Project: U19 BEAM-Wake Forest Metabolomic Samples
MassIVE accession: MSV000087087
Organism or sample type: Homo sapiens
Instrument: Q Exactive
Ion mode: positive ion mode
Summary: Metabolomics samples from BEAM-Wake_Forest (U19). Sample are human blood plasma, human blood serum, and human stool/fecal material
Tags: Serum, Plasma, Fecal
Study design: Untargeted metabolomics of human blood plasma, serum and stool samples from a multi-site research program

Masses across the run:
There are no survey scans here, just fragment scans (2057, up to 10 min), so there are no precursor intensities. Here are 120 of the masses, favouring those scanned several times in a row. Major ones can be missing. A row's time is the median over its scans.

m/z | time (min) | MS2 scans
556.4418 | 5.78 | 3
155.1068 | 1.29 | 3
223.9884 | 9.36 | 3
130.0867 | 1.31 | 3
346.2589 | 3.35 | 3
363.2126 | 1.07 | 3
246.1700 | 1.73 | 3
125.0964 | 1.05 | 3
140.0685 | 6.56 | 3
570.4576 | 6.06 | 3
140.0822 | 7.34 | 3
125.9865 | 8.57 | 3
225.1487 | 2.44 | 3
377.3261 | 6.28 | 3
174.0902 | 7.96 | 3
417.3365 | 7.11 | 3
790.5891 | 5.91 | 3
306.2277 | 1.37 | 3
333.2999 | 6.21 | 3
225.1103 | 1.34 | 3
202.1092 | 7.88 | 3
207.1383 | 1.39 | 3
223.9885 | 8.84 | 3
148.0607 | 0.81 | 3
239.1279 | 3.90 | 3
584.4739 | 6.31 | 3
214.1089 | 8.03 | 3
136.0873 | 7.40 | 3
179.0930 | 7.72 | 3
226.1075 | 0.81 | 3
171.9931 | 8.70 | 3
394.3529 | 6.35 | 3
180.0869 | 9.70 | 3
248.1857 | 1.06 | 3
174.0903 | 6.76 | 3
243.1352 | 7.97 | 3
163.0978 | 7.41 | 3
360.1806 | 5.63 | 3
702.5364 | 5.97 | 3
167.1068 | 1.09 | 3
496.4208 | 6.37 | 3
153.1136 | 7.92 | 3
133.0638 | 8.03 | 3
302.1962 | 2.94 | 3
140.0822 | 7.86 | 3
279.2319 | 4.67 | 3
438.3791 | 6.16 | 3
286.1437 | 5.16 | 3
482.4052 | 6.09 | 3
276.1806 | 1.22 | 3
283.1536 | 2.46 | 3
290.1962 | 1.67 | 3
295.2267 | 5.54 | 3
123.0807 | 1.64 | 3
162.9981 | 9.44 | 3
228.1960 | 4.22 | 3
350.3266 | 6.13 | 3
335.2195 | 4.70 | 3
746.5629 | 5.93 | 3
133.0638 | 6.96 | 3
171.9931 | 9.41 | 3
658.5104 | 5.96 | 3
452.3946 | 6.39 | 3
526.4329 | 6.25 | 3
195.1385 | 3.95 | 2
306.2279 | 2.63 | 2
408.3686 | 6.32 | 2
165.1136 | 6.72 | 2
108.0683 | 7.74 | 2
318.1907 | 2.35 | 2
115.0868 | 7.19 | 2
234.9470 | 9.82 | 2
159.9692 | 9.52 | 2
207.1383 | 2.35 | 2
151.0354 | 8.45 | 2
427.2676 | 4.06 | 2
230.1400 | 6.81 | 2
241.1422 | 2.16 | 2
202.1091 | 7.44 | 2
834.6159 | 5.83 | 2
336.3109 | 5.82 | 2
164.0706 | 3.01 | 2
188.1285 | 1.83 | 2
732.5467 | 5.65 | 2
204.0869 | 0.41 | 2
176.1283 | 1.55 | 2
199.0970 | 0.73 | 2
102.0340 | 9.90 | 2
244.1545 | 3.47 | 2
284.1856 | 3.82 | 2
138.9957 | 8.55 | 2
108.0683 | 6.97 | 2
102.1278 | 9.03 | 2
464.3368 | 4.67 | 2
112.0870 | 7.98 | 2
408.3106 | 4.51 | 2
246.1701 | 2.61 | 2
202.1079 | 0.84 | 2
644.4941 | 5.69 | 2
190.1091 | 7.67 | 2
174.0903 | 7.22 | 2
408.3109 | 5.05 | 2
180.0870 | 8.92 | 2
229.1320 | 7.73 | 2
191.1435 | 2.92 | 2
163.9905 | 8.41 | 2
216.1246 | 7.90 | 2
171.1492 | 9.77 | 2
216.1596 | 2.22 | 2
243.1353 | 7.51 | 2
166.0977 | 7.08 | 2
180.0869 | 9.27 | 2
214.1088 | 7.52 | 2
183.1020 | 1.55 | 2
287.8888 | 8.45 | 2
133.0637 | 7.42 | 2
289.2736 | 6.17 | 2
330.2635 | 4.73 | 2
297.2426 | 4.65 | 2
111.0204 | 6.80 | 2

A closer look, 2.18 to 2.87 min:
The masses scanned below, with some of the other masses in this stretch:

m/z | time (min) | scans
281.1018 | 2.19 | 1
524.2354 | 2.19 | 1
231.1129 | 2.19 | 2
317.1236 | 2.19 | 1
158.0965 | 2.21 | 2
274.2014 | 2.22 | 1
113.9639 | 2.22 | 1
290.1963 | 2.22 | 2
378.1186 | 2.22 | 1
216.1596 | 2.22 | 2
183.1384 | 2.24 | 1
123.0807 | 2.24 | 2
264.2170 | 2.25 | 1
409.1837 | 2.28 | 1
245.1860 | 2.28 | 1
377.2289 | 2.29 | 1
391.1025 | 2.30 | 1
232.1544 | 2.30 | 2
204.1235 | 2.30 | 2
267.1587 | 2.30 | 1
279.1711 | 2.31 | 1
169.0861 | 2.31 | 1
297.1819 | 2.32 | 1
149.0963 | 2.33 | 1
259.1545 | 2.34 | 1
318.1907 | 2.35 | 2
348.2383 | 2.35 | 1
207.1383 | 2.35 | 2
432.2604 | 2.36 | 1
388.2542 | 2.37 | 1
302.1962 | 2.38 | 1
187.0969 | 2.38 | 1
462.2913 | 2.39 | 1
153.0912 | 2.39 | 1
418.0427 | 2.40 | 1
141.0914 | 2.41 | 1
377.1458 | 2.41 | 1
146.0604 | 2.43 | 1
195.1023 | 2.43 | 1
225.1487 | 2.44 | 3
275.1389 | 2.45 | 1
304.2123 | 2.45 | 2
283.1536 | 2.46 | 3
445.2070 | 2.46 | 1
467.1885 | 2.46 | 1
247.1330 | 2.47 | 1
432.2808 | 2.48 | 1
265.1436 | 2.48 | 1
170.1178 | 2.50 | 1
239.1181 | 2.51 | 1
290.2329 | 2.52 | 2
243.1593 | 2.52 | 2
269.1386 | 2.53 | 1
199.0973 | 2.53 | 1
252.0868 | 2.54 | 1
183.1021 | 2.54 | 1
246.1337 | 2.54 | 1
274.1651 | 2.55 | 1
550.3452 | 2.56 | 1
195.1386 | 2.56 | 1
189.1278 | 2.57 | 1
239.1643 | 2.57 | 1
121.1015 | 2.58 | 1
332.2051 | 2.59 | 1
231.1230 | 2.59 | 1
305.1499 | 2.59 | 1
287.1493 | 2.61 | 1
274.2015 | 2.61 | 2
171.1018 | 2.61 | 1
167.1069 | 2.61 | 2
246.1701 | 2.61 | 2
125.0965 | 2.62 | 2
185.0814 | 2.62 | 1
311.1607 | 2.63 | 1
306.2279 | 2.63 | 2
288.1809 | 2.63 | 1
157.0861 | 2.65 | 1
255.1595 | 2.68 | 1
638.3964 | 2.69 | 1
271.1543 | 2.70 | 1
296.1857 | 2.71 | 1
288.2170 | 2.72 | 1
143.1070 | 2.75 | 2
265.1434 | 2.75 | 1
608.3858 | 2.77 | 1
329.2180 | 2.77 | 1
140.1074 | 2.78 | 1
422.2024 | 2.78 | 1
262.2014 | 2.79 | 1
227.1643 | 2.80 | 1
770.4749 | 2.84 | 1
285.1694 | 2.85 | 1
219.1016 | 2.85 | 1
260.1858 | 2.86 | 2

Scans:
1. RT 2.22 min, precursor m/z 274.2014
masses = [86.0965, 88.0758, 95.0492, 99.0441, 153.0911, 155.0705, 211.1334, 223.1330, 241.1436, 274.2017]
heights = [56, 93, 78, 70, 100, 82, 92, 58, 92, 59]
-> Tentative composition C14H28NO4+. This scan alone may not settle the call. Estimated probability 0.81.
Fragment ions: 86.0965: C5H12N+ loss of C9H16O4 | 88.0758: C4H10NO+ loss of C10H18O3 | 95.0492: C6H7O+ | 99.0441: C5H7O2+ loss of C9H21NO2 | 211.1334: C12H19O3+ | 274.2017: precursor

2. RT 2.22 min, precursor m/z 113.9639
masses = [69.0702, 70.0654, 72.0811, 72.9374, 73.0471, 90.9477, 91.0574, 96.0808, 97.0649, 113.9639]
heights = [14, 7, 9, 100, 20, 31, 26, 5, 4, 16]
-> Likely iron adduct ion: FeC2H4NO+. Estimated probability 0.97.

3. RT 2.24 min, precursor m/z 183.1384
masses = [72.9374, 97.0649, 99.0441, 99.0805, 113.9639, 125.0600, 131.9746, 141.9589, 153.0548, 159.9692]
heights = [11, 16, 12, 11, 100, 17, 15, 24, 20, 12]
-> Ion formula C11H19O2+; adduct and structure open. This scan alone may not settle the call. Much of the strong signal is not assigned to this ion.

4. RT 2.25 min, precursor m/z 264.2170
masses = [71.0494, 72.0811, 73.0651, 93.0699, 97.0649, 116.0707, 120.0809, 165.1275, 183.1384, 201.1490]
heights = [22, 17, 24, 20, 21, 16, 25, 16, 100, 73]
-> Tentative composition C13H30NO4+. Estimated probability 0.81.
Fragment ions: 71.0494: C4H7O+ | 73.0651: C4H9O+ loss of C9H21NO3 | 93.0699: C7H9+ | 97.0649: C6H9O+ | 165.1275: C11H17O+ | 183.1384: C11H19O2+ | 201.1490: C11H21O3+

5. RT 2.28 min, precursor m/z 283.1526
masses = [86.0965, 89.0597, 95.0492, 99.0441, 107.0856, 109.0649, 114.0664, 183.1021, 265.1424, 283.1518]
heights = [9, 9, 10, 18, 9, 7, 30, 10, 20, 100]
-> Mass differences fit H2O to 265.1424. Low-mass fragments fit 114.0664 C4H8N3O+, 109.0649 C7H9O+, 107.0856 C8H11+, 99.0441 C5H7O2+, 95.0492 C6H7O+, 89.0597 C4H9O2+, 86.0965 C5H12N+. No formula scored well. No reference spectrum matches.

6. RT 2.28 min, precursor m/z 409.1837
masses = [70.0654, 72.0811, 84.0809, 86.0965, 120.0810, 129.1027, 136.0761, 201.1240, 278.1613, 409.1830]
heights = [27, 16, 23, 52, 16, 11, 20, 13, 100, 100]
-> Low-mass fragments fit 136.0761 C8H10NO+, 129.1027 C6H13N2O+, 120.0810 C8H10N+, 86.0965 C5H12N+, 84.0809 C5H10N+, 72.0811 C4H10N+, 70.0654 C4H8N+. Candidate ion formulas, none certain: C17H25N6O6+ 0.21. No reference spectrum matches.

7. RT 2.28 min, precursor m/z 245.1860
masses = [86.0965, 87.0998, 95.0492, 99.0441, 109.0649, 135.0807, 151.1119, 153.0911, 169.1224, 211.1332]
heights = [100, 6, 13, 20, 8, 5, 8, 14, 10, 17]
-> C12H25N2O3+; most likely C12H24N2O3 as [M+H]+. No structure assigned. Estimated probability 1.00. Class: Carboxylic acids and derivatives.
Fragment ions: 86.0965: C5H12N+ loss of C7H13NO3 | 95.0492: C6H7O+ | 99.0441: C5H7O2+ loss of C7H18N2O | 109.0649: C7H9O+ | 135.0807: C9H11O+ | 151.1119: C10H15O+ | 153.0911: C9H13O2+ | 169.1224: C10H17O2+ loss of C2H8N2O
Chance of each structure for C12H24N2O3 [M+H]+: H-Leu-Ile-OH, CCC(C)C(NC(=O)C(N)CC(C)C)C(=O)O, p=0.06 | Leucylleucine, CC(C)CC(N)C(=O)NC(CC(C)C)C(=O)O, p=0.05 | other, p=0.89

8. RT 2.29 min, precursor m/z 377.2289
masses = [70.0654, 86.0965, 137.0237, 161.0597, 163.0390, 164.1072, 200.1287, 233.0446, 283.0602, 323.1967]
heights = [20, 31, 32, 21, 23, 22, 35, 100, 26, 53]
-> C17H33N2O7+; most likely C17H32N2O7 as [M+H]+. No structure assigned. This scan alone may not settle the call. Estimated probability 0.82.
Fragment ions: 70.0654: C4H8N+ | 86.0965: C5H12N+ | 137.0237: C7H5O3+ | 161.0597: C10H9O2+ | 163.0390: C9H7O3+ | 164.1072: C10H14NO+ | 200.1287: C10H18NO3+ loss of C7H15NO4 | 323.1967: C17H27N2O4+ loss of 3 H2O

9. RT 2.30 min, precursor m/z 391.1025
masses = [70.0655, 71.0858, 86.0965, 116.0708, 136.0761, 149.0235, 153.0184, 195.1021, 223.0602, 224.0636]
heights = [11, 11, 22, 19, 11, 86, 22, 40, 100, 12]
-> Low-mass fragments fit 136.0761 C8H10NO+, 116.0708 C5H10NO2+, 86.0965 C5H12N+, 71.0858 C5H11+, 70.0655 C4H8N+. No formula scored well. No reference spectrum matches.

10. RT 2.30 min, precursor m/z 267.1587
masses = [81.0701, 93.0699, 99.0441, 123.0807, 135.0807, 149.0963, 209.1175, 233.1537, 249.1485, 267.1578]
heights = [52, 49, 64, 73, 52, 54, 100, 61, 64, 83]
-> Tentative composition C15H23O4+. This scan alone may not settle the call. Estimated probability 0.83.
Fragment ions: 81.0701: C6H9+ loss of C9H14O4 | 93.0699: C7H9+ loss of C8H14O4 | 99.0441: C5H7O2+ loss of C10H16O2 | 123.0807: C8H11O+ loss of C7H12O3 | 135.0807: C9H11O+ loss of C6H12O3 | 149.0963: C10H13O+ loss of C5H10O3 | 209.1175: C12H17O3+ loss of C3H6O | 249.1485: C15H21O3+ loss of H2O | 267.1578: precursor

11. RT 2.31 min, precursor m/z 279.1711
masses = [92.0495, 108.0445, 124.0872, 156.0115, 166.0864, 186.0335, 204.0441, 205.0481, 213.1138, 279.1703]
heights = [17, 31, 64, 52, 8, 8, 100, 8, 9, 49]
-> Tentative composition C15H23N2O3+.

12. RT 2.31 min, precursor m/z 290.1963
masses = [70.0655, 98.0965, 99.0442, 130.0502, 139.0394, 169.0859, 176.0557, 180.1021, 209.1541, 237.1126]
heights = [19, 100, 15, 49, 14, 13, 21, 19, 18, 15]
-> Tentative composition C14H28NO5+. Estimated probability 0.63.
Fragment ions: 70.0655: C4H8N+ | 98.0965: C6H12N+ loss of C8H16O5 | 99.0442: C5H7O2+ loss of C9H21NO3 | 130.0502: C5H8NO3+ loss of C9H20O2 | 139.0394: C7H7O3+ | 176.0557: C6H10NO5+ loss of C8H18 | 209.1541: C13H21O2+

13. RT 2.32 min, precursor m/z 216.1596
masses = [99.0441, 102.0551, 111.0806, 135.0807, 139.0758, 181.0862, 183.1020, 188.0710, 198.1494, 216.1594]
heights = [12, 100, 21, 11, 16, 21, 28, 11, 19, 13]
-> C11H22NO3+; most likely C11H21NO3 as [M+H]+. No structure assigned. Estimated probability 0.75.
Fragment ions: 99.0441: C5H7O2+ loss of C6H15NO | 102.0551: C4H8NO2+ loss of C7H14O | 111.0806: C7H11O+ loss of C4H11NO2 | 135.0807: C9H11O+ | 139.0758: C8H11O2+ | 198.1494: C11H20NO2+ loss of H2O | 216.1594: precursor

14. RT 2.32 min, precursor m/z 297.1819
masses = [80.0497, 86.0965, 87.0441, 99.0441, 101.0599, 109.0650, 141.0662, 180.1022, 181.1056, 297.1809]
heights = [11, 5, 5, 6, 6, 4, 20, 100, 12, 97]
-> Tentative composition C15H25N2O4+. This scan alone may not settle the call. Estimated probability 0.81.
Fragment ions: 80.0497: C5H6N+ | 86.0965: C5H12N+ | 87.0441: C4H7O2+ | 99.0441: C5H7O2+ loss of C10H18N2O2 | 101.0599: C5H9O2+ loss of C10H16N2O2 | 109.0650: C7H9O+ loss of C8H16N2O3 | 141.0662: C6H9N2O2+ loss of C9H16O2 | 180.1022: C10H14NO2+ loss of C5H11NO2 | 297.1809: precursor

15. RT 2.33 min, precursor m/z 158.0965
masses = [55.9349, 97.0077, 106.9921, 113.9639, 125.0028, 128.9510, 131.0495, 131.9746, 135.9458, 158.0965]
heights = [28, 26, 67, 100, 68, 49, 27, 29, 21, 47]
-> Tentative composition C11H12N+. Possibly formed in the source. Much of the strong signal is not assigned to this ion.

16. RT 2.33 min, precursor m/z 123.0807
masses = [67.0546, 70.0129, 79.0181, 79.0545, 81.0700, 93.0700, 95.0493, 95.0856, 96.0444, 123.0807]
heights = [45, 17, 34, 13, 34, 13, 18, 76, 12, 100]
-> C8H11O+; most likely C8H10O as [M+H]+. No structure assigned. Estimated probability 0.85.
Fragment ions: 67.0546: C5H7+ loss of C3H4O | 79.0181: C5H3O+ loss of C3H8 | 79.0545: C6H7+ loss of C2H4O | 81.0700: C6H9+ loss of C2H2O | 93.0700: C7H9+ loss of CH2O | 95.0493: C6H7O+ loss of C2H4 | 95.0856: C7H11+ loss of CO | 123.0807: precursor

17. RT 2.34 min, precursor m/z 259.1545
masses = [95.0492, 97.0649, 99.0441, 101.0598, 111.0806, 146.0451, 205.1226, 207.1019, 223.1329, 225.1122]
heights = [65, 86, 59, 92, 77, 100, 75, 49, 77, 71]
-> Ion formula C13H23O5+; adduct and structure open. Estimated probability 0.93.
Fragment ions: 95.0492: C6H7O+ loss of C7H16O4 | 97.0649: C6H9O+ loss of C7H14O4 | 99.0441: C5H7O2+ loss of C8H16O3 | 101.0598: C5H9O2+ loss of C8H14O3 | 111.0806: C7H11O+ loss of C6H12O4 | 205.1226: C13H17O2+ loss of 3 H2O | 207.1019: C12H15O3+ | 223.1329: C13H19O3+ loss of 2 H2O | 225.1122: C12H17O4+

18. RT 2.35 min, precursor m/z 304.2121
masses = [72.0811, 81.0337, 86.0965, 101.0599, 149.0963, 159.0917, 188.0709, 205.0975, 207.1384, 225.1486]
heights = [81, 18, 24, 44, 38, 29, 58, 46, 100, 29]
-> Ion formula C15H30NO5+; adduct and structure open. This scan alone may not settle the call. Estimated probability 0.95.
Fragment ions: 81.0337: C5H5O+ | 101.0599: C5H9O2+ | 149.0963: C10H13O+ | 207.1384: C13H19O2+ | 225.1486: C13H21O3+

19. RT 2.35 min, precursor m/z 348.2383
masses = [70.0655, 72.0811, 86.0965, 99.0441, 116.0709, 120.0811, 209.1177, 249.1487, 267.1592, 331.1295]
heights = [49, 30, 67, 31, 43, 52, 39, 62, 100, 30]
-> Candidate ion formulas, none certain: C17H34NO6+ 0.67. Under C17H34NO6+: assigned ions: 267.1592 C15H23O4+, 249.1487 C15H21O3+, 99.0441 C5H7O2+. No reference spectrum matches.

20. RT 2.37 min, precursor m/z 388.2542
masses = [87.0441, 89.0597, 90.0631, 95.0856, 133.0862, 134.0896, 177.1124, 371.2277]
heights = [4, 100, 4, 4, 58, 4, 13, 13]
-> [M+NH4]+ of C16H34O9, probably Octaethylene glycol, OCCOCCOCCOCCOCCOCCOCCOCCO. Estimated probability 0.74. Class: Organooxygen compounds.
Fragment ions: 89.0597: C4H9O2+ | 133.0862: C6H13O3+ | 177.1124: C8H17O4+ | 371.2277: C16H35O9+ loss of NH3
Chance of each structure for C16H34O9 [M+NH4]+: Octaethylene glycol, OCCOCCOCCOCCOCCOCCOCCOCCO, p=0.74 | other, p=0.26

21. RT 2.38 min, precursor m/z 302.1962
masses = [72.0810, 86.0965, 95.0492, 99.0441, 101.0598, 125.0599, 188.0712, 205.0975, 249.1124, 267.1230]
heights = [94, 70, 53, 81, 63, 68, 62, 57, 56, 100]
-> Tentative composition C15H28NO5+. This scan alone may not settle the call. Estimated probability 0.83.
Fragment ions: 72.0810: C4H10N+ | 86.0965: C5H12N+ | 95.0492: C6H7O+ | 99.0441: C5H7O2+ | 101.0598: C5H9O2+ | 125.0599: C7H9O2+ loss of C8H19NO3

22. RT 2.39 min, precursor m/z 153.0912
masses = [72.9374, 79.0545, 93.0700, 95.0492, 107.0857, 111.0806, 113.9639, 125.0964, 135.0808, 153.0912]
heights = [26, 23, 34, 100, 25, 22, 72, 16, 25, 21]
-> C9H13O2+; most likely C9H12O2 as [M+H]+. No structure assigned. Estimated probability 0.89.
Fragment ions: 79.0545: C6H7+ loss of C3H6O2 | 93.0700: C7H9+ loss of C2H4O2 | 95.0492: C6H7O+ loss of C3H6O | 107.0857: C8H11+ loss of CH2O2 | 111.0806: C7H11O+ loss of C2H2O | 125.0964: C8H13O+ loss of CO | 135.0808: C9H11O+ loss of H2O | 153.0912: precursor

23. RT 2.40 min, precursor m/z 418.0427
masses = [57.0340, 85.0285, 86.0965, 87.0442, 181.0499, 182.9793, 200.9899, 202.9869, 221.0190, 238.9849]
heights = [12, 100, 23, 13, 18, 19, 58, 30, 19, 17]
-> Low-mass fragments fit 87.0442 C4H7O2+, 86.0965 C5H12N+, 85.0285 C4H5O2+, 57.0340 C3H5O+. No formula scored well. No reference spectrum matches.

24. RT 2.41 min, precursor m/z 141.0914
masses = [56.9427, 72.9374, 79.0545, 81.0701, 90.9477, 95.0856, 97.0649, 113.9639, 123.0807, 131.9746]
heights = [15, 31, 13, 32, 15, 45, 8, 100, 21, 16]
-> Ion formula C8H13O2+; adduct and structure open. Much of the strong signal is not assigned to this ion.

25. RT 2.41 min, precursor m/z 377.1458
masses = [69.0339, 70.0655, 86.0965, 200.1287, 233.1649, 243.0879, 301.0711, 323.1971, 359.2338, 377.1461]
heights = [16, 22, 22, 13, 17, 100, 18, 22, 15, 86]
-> [M+H]+ of C17H20N4O6, probably Riboflavin, Cc1cc2nc3c(=O)[nH]c(=O)nc-3n(CC(O)C(O)C(O)CO)c2cc1C. Estimated probability 0.78. Class: Pteridines and derivatives.
Fragment ions: 69.0339: C4H5O+ | 70.0655: C4H8N+ | 86.0965: C5H12N+ | 233.1649: C14H21N2O+ loss of C3N2O5 | 243.0879: C12H11N4O2+ loss of C5H10O4 | 377.1461: precursor
Chance of each structure for C17H20N4O6 [M+H]+: Riboflavin, Cc1cc2nc3c(=O)[nH]c(=O)nc-3n(CC(O)C(O)C(O)CO)c2cc1C, p=0.78 | Cc1cc2nc(-c3nnco3)c(=O)n(CC(O)C(O)C(O)CO)c2cc1C, p=0.07 | Cc1cccc2c1nc1c(=O)n(C)c(=O)nc-1n2CC(O)C(O)C(O)CO, p=0.05 | Cc1cc2nc3[nH]c(=O)n(CC(O)C(O)C(O)CO)c(=O)c3nc2cc1C, p=0.04 | other, p=0.06

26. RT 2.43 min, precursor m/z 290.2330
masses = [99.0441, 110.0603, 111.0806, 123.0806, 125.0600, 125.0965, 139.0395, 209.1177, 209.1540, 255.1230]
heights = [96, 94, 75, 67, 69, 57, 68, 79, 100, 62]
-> Tentative composition C15H32NO4+. Estimated probability 0.73.
Fragment ions: 99.0441: C5H7O2+ | 111.0806: C7H11O+ | 123.0806: C8H11O+ | 125.0600: C7H9O2+ | 125.0965: C8H13O+ | 209.1540: C13H21O2+

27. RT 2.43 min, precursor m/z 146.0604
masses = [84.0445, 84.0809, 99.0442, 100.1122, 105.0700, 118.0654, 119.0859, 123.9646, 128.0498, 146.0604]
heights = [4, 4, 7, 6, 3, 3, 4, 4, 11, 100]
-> Tentative composition C9H8NO+.

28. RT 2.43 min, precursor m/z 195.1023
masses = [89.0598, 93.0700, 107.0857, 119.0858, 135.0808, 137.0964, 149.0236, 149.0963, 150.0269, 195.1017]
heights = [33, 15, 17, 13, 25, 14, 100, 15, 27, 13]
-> Tentative composition C11H15O3+. Estimated probability 0.89.
Fragment ions: 93.0700: C7H9+ loss of C4H6O3 | 107.0857: C8H11+ loss of C3H4O3 | 119.0858: C9H11+ loss of C2H4O3 | 135.0808: C9H11O+ loss of C2H4O2 | 137.0964: C9H13O+ loss of C2H2O2 | 149.0963: C10H13O+ loss of CH2O2 | 195.1017: precursor

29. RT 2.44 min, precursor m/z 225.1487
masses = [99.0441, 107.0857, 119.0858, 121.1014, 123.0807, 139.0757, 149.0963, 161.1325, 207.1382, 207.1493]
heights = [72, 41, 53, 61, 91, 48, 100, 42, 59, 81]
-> C13H21O3+; most likely C13H20O3 as [M+H]+. No structure assigned. Estimated probability 0.75.
Fragment ions: 99.0441: C5H7O2+ loss of C8H14O | 107.0857: C8H11+ loss of C5H10O3 | 119.0858: C9H11+ loss of C4H10O3 | 121.1014: C9H13+ loss of C4H8O3 | 123.0807: C8H11O+ loss of C5H10O2 | 139.0757: C8H11O2+ loss of C5H10O | 149.0963: C10H13O+ loss of C3H8O2 | 161.1325: C12H17+ loss of CH2O2 + H2O | 207.1382: C13H19O2+ loss of H2O

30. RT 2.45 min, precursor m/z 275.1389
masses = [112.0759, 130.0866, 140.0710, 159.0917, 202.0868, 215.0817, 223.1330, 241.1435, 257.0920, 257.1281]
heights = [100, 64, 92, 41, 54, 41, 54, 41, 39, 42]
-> C15H19N2O3+; most likely C15H18N2O3 as [M+H]+. No structure assigned. This scan alone may not settle the call. Estimated probability 0.71.
Fragment ions: 112.0759: C6H10NO+ loss of C9H9NO2 | 130.0866: C6H12NO2+ loss of C9H7NO | 140.0710: C7H10NO2+ loss of C8H9NO | 159.0917: C10H11N2+ loss of C5H8O3 | 202.0868: C12H12NO2+ loss of C3H7NO | 215.0817: C12H11N2O2+ loss of C3H8O | 257.1281: C15H17N2O2+ loss of H2O

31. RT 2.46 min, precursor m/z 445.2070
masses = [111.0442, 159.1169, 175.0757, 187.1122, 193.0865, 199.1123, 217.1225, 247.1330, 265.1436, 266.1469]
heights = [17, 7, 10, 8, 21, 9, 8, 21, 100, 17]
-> [M+H]+ of C21H32O10; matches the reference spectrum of CC(C=CC1(O)C2(C)COC1(C)CC(OC1OC(CO)C(O)C(O)C1O)C2)=CC(=O)O. A positional isomer or stereoisomer could give the same spectrum. Class: Lipids and lipid-like molecules > Prenol lipids.
Fragment ions: 111.0442: C6H7O2+ | 159.1169: C12H15+ | 175.0757: C11H11O2+ | 187.1122: C13H15O+ | 193.0865: C11H13O3+ | 199.1123: C14H15O+ | 217.1225: C14H17O2+ | 247.1330: C15H19O3+ loss of C6H14O7 | 265.1436: C15H21O4+ loss of C6H12O6

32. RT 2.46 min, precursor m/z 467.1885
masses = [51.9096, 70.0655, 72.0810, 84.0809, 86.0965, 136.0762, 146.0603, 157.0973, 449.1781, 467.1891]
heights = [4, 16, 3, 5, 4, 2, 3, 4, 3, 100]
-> Elutes with scan 31, and together they fit one molecule, C21H32O10, as [M+H]+ there and [M+Na]+ here. From this scan alone: Mass differences fit H2O to 449.1781. Low-mass fragments fit 157.0973 C7H13N2O2+, 136.0762 C8H10NO+, 86.0965 C5H12N+, 84.0809 C5H10N+, 72.0810 C4H10N+, 70.0655 C4H8N+. Candidate ion formulas, none certain: C18H31N2O12+ 0.37. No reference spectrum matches.

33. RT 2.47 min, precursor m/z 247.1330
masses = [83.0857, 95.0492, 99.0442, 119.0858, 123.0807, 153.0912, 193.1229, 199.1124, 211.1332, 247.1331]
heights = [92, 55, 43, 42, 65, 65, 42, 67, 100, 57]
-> Ion formula C15H19O3+; adduct and structure open. Estimated probability 0.99.
Fragment ions: 83.0857: C6H11+ loss of C9H8O3 | 95.0492: C6H7O+ loss of C9H12O2 | 99.0442: C5H7O2+ loss of C10H12O | 119.0858: C9H11+ loss of C6H8O3 | 123.0807: C8H11O+ loss of C7H8O2 | 153.0912: C9H13O2+ loss of C6H6O | 193.1229: C12H17O2+ loss of C3H2O | 199.1124: C14H15O+ loss of CH4O2 | 247.1331: precursor

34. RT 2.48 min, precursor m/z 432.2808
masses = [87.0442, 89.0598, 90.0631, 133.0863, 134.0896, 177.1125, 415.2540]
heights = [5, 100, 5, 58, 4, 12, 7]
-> [M+NH4]+ of C18H38O10, probably Nonaethylene glycol, OCCOCCOCCOCCOCCOCCOCCOCCOCCO. Estimated probability 0.88. Class: Organooxygen compounds.
Fragment ions: 87.0442: C4H7O2+ | 89.0598: C4H9O2+ | 133.0863: C6H13O3+ | 177.1125: C8H17O4+ | 415.2540: C18H39O10+ loss of NH3
Chance of each structure for C18H38O10 [M+NH4]+: Nonaethylene glycol, OCCOCCOCCOCCOCCOCCOCCOCCOCCO, p=0.88 | other, p=0.12

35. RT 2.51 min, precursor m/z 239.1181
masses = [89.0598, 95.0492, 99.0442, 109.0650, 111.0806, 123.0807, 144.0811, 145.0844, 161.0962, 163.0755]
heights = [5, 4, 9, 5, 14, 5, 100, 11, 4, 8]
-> Low-mass fragments fit 144.0811 C10H10N+, 111.0806 C7H11O+. Candidate ion formulas, none certain: C15H15N2O+ 0.47. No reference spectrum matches.

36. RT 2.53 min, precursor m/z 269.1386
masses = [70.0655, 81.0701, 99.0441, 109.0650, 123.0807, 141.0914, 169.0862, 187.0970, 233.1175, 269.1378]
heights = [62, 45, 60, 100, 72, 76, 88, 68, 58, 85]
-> Mass differences fit 2 H2O to 233.1175, C6H10O4 to 123.0807. Low-mass fragments fit 141.0914 C8H13O2+, 123.0807 C8H11O+, 109.0650 C7H9O+, 99.0441 C5H7O2+, 81.0701 C6H9+, 70.0655 C4H8N+. No formula scored well. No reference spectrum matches.

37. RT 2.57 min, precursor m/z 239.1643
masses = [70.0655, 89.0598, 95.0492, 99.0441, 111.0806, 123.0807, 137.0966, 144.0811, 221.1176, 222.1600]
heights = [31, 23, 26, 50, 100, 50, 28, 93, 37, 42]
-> Low-mass fragments fit 137.0966 C9H13O+, 123.0807 C8H11O+, 111.0806 C7H11O+, 99.0441 C5H7O2+, 95.0492 C6H7O+, 89.0598 C4H9O2+. No formula scored well. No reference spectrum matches.

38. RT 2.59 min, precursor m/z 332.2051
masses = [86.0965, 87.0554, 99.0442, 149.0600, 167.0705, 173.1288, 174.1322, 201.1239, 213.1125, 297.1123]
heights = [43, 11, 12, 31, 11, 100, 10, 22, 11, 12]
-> Low-mass fragments fit 173.1288 C8H17N2O2+, 99.0442 C5H7O2+, 87.0554 C3H7N2O+, 86.0965 C5H12N+. No formula scored well. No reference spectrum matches.

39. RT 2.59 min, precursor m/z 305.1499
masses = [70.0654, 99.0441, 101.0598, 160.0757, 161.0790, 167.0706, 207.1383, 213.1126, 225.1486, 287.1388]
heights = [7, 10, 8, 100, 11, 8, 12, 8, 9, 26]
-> Tentative composition C16H21N2O4+. This scan alone may not settle the call. Estimated probability 0.79.
Fragment ions: 70.0654: C4H8N+ | 99.0441: C5H7O2+ | 101.0598: C5H9O2+ | 160.0757: C10H10NO+ loss of C6H11NO3 | 167.0706: C9H11O3+ loss of C7H10N2O | 207.1383: C13H19O2+ loss of C3H2N2O2 | 213.1126: C11H17O4+ loss of C5H4N2 | 287.1388: C16H19N2O3+ loss of H2O

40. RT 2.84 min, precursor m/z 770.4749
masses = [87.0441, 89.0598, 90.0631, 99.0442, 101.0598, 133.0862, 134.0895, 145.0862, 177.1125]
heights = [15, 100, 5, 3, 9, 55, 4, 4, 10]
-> C33H72NO18+; most likely C33H68O18 as [M+NH4]+. No structure assigned. Estimated probability 0.90.
Fragment ions: 87.0441: C4H7O2+ | 89.0598: C4H9O2+ | 101.0598: C5H9O2+ | 133.0862: C6H13O3+ | 145.0862: C7H13O3+ | 177.1125: C8H17O4+
Chance of each structure for C33H68O18 [M+NH4]+: OCCOCCOCCOCCOCCOCC(COCCOCCOCCOCCOCCO)OCCOCCOCCOCCOCCO, p=0.13 | other, p=0.87

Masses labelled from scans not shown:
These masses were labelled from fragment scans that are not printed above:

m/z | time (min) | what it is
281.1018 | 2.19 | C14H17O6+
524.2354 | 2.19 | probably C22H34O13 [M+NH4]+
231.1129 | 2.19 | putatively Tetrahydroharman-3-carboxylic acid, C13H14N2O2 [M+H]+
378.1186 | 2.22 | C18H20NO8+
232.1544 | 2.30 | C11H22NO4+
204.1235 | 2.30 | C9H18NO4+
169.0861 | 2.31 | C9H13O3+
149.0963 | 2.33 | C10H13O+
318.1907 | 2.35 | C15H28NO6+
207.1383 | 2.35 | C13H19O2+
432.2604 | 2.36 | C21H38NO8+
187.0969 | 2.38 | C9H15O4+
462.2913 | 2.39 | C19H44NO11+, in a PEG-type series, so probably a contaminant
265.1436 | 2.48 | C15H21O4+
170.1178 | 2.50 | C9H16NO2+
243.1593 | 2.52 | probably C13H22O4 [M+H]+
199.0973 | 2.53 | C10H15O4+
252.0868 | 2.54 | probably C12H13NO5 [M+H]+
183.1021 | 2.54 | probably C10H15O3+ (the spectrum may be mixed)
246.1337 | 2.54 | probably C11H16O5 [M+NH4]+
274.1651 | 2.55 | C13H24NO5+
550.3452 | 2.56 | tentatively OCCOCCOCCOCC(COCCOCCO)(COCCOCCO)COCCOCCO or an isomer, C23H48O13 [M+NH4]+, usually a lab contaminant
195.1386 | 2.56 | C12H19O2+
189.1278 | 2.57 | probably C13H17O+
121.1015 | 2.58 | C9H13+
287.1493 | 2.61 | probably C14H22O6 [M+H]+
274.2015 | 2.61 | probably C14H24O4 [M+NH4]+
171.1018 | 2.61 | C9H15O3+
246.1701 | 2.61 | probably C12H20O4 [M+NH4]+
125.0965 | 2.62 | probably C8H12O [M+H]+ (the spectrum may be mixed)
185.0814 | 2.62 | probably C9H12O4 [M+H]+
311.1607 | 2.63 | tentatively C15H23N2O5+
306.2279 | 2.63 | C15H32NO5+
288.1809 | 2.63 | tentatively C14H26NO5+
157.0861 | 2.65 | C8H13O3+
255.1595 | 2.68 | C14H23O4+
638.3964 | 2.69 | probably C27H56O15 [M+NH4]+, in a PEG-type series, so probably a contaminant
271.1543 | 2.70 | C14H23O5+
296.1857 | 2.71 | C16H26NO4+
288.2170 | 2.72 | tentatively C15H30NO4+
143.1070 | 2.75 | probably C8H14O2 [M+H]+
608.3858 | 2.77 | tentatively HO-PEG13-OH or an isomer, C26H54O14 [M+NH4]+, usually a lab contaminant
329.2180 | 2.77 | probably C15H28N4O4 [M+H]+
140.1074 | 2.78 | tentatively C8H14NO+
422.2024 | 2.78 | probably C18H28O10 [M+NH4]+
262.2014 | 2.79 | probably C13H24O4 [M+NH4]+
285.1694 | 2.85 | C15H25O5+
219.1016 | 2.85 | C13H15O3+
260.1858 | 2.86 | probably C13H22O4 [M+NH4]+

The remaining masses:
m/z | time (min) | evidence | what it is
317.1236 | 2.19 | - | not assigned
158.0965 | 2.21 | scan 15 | tentatively C11H12N+ (the spectrum may be mixed)
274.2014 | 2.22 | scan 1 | tentatively C14H28NO4+
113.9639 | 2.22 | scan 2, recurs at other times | probably an iron adduct ion (perhaps background, or a peak's tail)
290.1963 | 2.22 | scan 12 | tentatively C14H28NO5+
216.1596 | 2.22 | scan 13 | probably C11H21NO3 [M+H]+
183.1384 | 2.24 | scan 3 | probably C11H19O2+ (the spectrum may be mixed)
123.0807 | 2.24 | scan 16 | probably C8H10O [M+H]+
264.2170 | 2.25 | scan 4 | tentatively C13H30NO4+
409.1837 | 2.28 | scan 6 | not assigned
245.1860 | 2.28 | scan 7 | probably C12H24N2O3 [M+H]+
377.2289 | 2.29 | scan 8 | probably C17H32N2O7 [M+H]+
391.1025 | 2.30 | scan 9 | not assigned
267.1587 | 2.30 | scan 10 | tentatively C15H23O4+
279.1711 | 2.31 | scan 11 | tentatively C15H23N2O3+
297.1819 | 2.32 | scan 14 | tentatively C15H25N2O4+
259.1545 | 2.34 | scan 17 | C13H23O5+
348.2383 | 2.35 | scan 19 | not assigned
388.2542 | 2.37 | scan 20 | likely Octaethylene glycol, C16H34O9 [M+NH4]+, usually a lab contaminant
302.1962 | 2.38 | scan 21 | tentatively C15H28NO5+
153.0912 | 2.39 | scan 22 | probably C9H12O2 [M+H]+
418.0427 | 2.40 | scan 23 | not assigned
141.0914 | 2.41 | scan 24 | probably C8H13O2+ (the spectrum may be mixed)
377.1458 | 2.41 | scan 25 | likely Riboflavin, C17H20N4O6 [M+H]+
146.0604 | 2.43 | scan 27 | tentatively C9H8NO+
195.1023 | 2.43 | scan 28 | tentatively C11H15O3+
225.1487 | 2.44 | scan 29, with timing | probably [M+H-H2O]+ of the molecule that gives 243.1593 (C13H22O4)
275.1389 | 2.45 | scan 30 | probably C15H18N2O3 [M+H]+
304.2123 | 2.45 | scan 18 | probably C15H30NO5+
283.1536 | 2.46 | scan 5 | not assigned
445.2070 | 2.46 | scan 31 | putatively CC(C=CC1(O)C2(C)COC1(C)CC(OC1OC(CO)C(O)C(O)C1O)C2)=CC(=O)O or an isomer, C21H32O10 [M+H]+
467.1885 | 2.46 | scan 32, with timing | probably [M+Na]+ of the molecule that gives 445.2070 (C21H32O10)
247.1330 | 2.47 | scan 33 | C15H19O3+
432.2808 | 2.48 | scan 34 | likely Nonaethylene glycol, C18H38O10 [M+NH4]+, usually a lab contaminant
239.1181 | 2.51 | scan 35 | not assigned
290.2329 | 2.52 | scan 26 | tentatively C15H32NO4+
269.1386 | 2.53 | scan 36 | not assigned
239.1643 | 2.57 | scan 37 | not assigned
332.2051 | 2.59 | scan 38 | not assigned
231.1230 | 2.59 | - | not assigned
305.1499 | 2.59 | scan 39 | tentatively C16H21N2O4+
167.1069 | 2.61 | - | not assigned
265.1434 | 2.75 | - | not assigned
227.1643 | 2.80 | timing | probably [M+H-H2O]+ of the molecule that gives 262.2014 (C13H24O4)
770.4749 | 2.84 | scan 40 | probably C33H68O18 [M+NH4]+

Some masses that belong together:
- At 2.46 min, 2 masses probably come from one molecule, putatively CC(C=CC1(O)C2(C)COC1(C)CC(OC1OC(CO)C(O)C(O)C1O)C2)=CC(=O)O or an isomer (C21H32O10): 445.2070 [M+H]+ and 467.1885 [M+Na]+.
- At 2.52 min, 2 masses probably come from one molecule, C13H22O4: 243.1593 [M+H]+ and 225.1487 [M+H-H2O]+.
- At 2.79 min, 2 masses probably come from one molecule, C13H24O4: 262.2014 [M+NH4]+ and 227.1643 [M+H-H2O]+.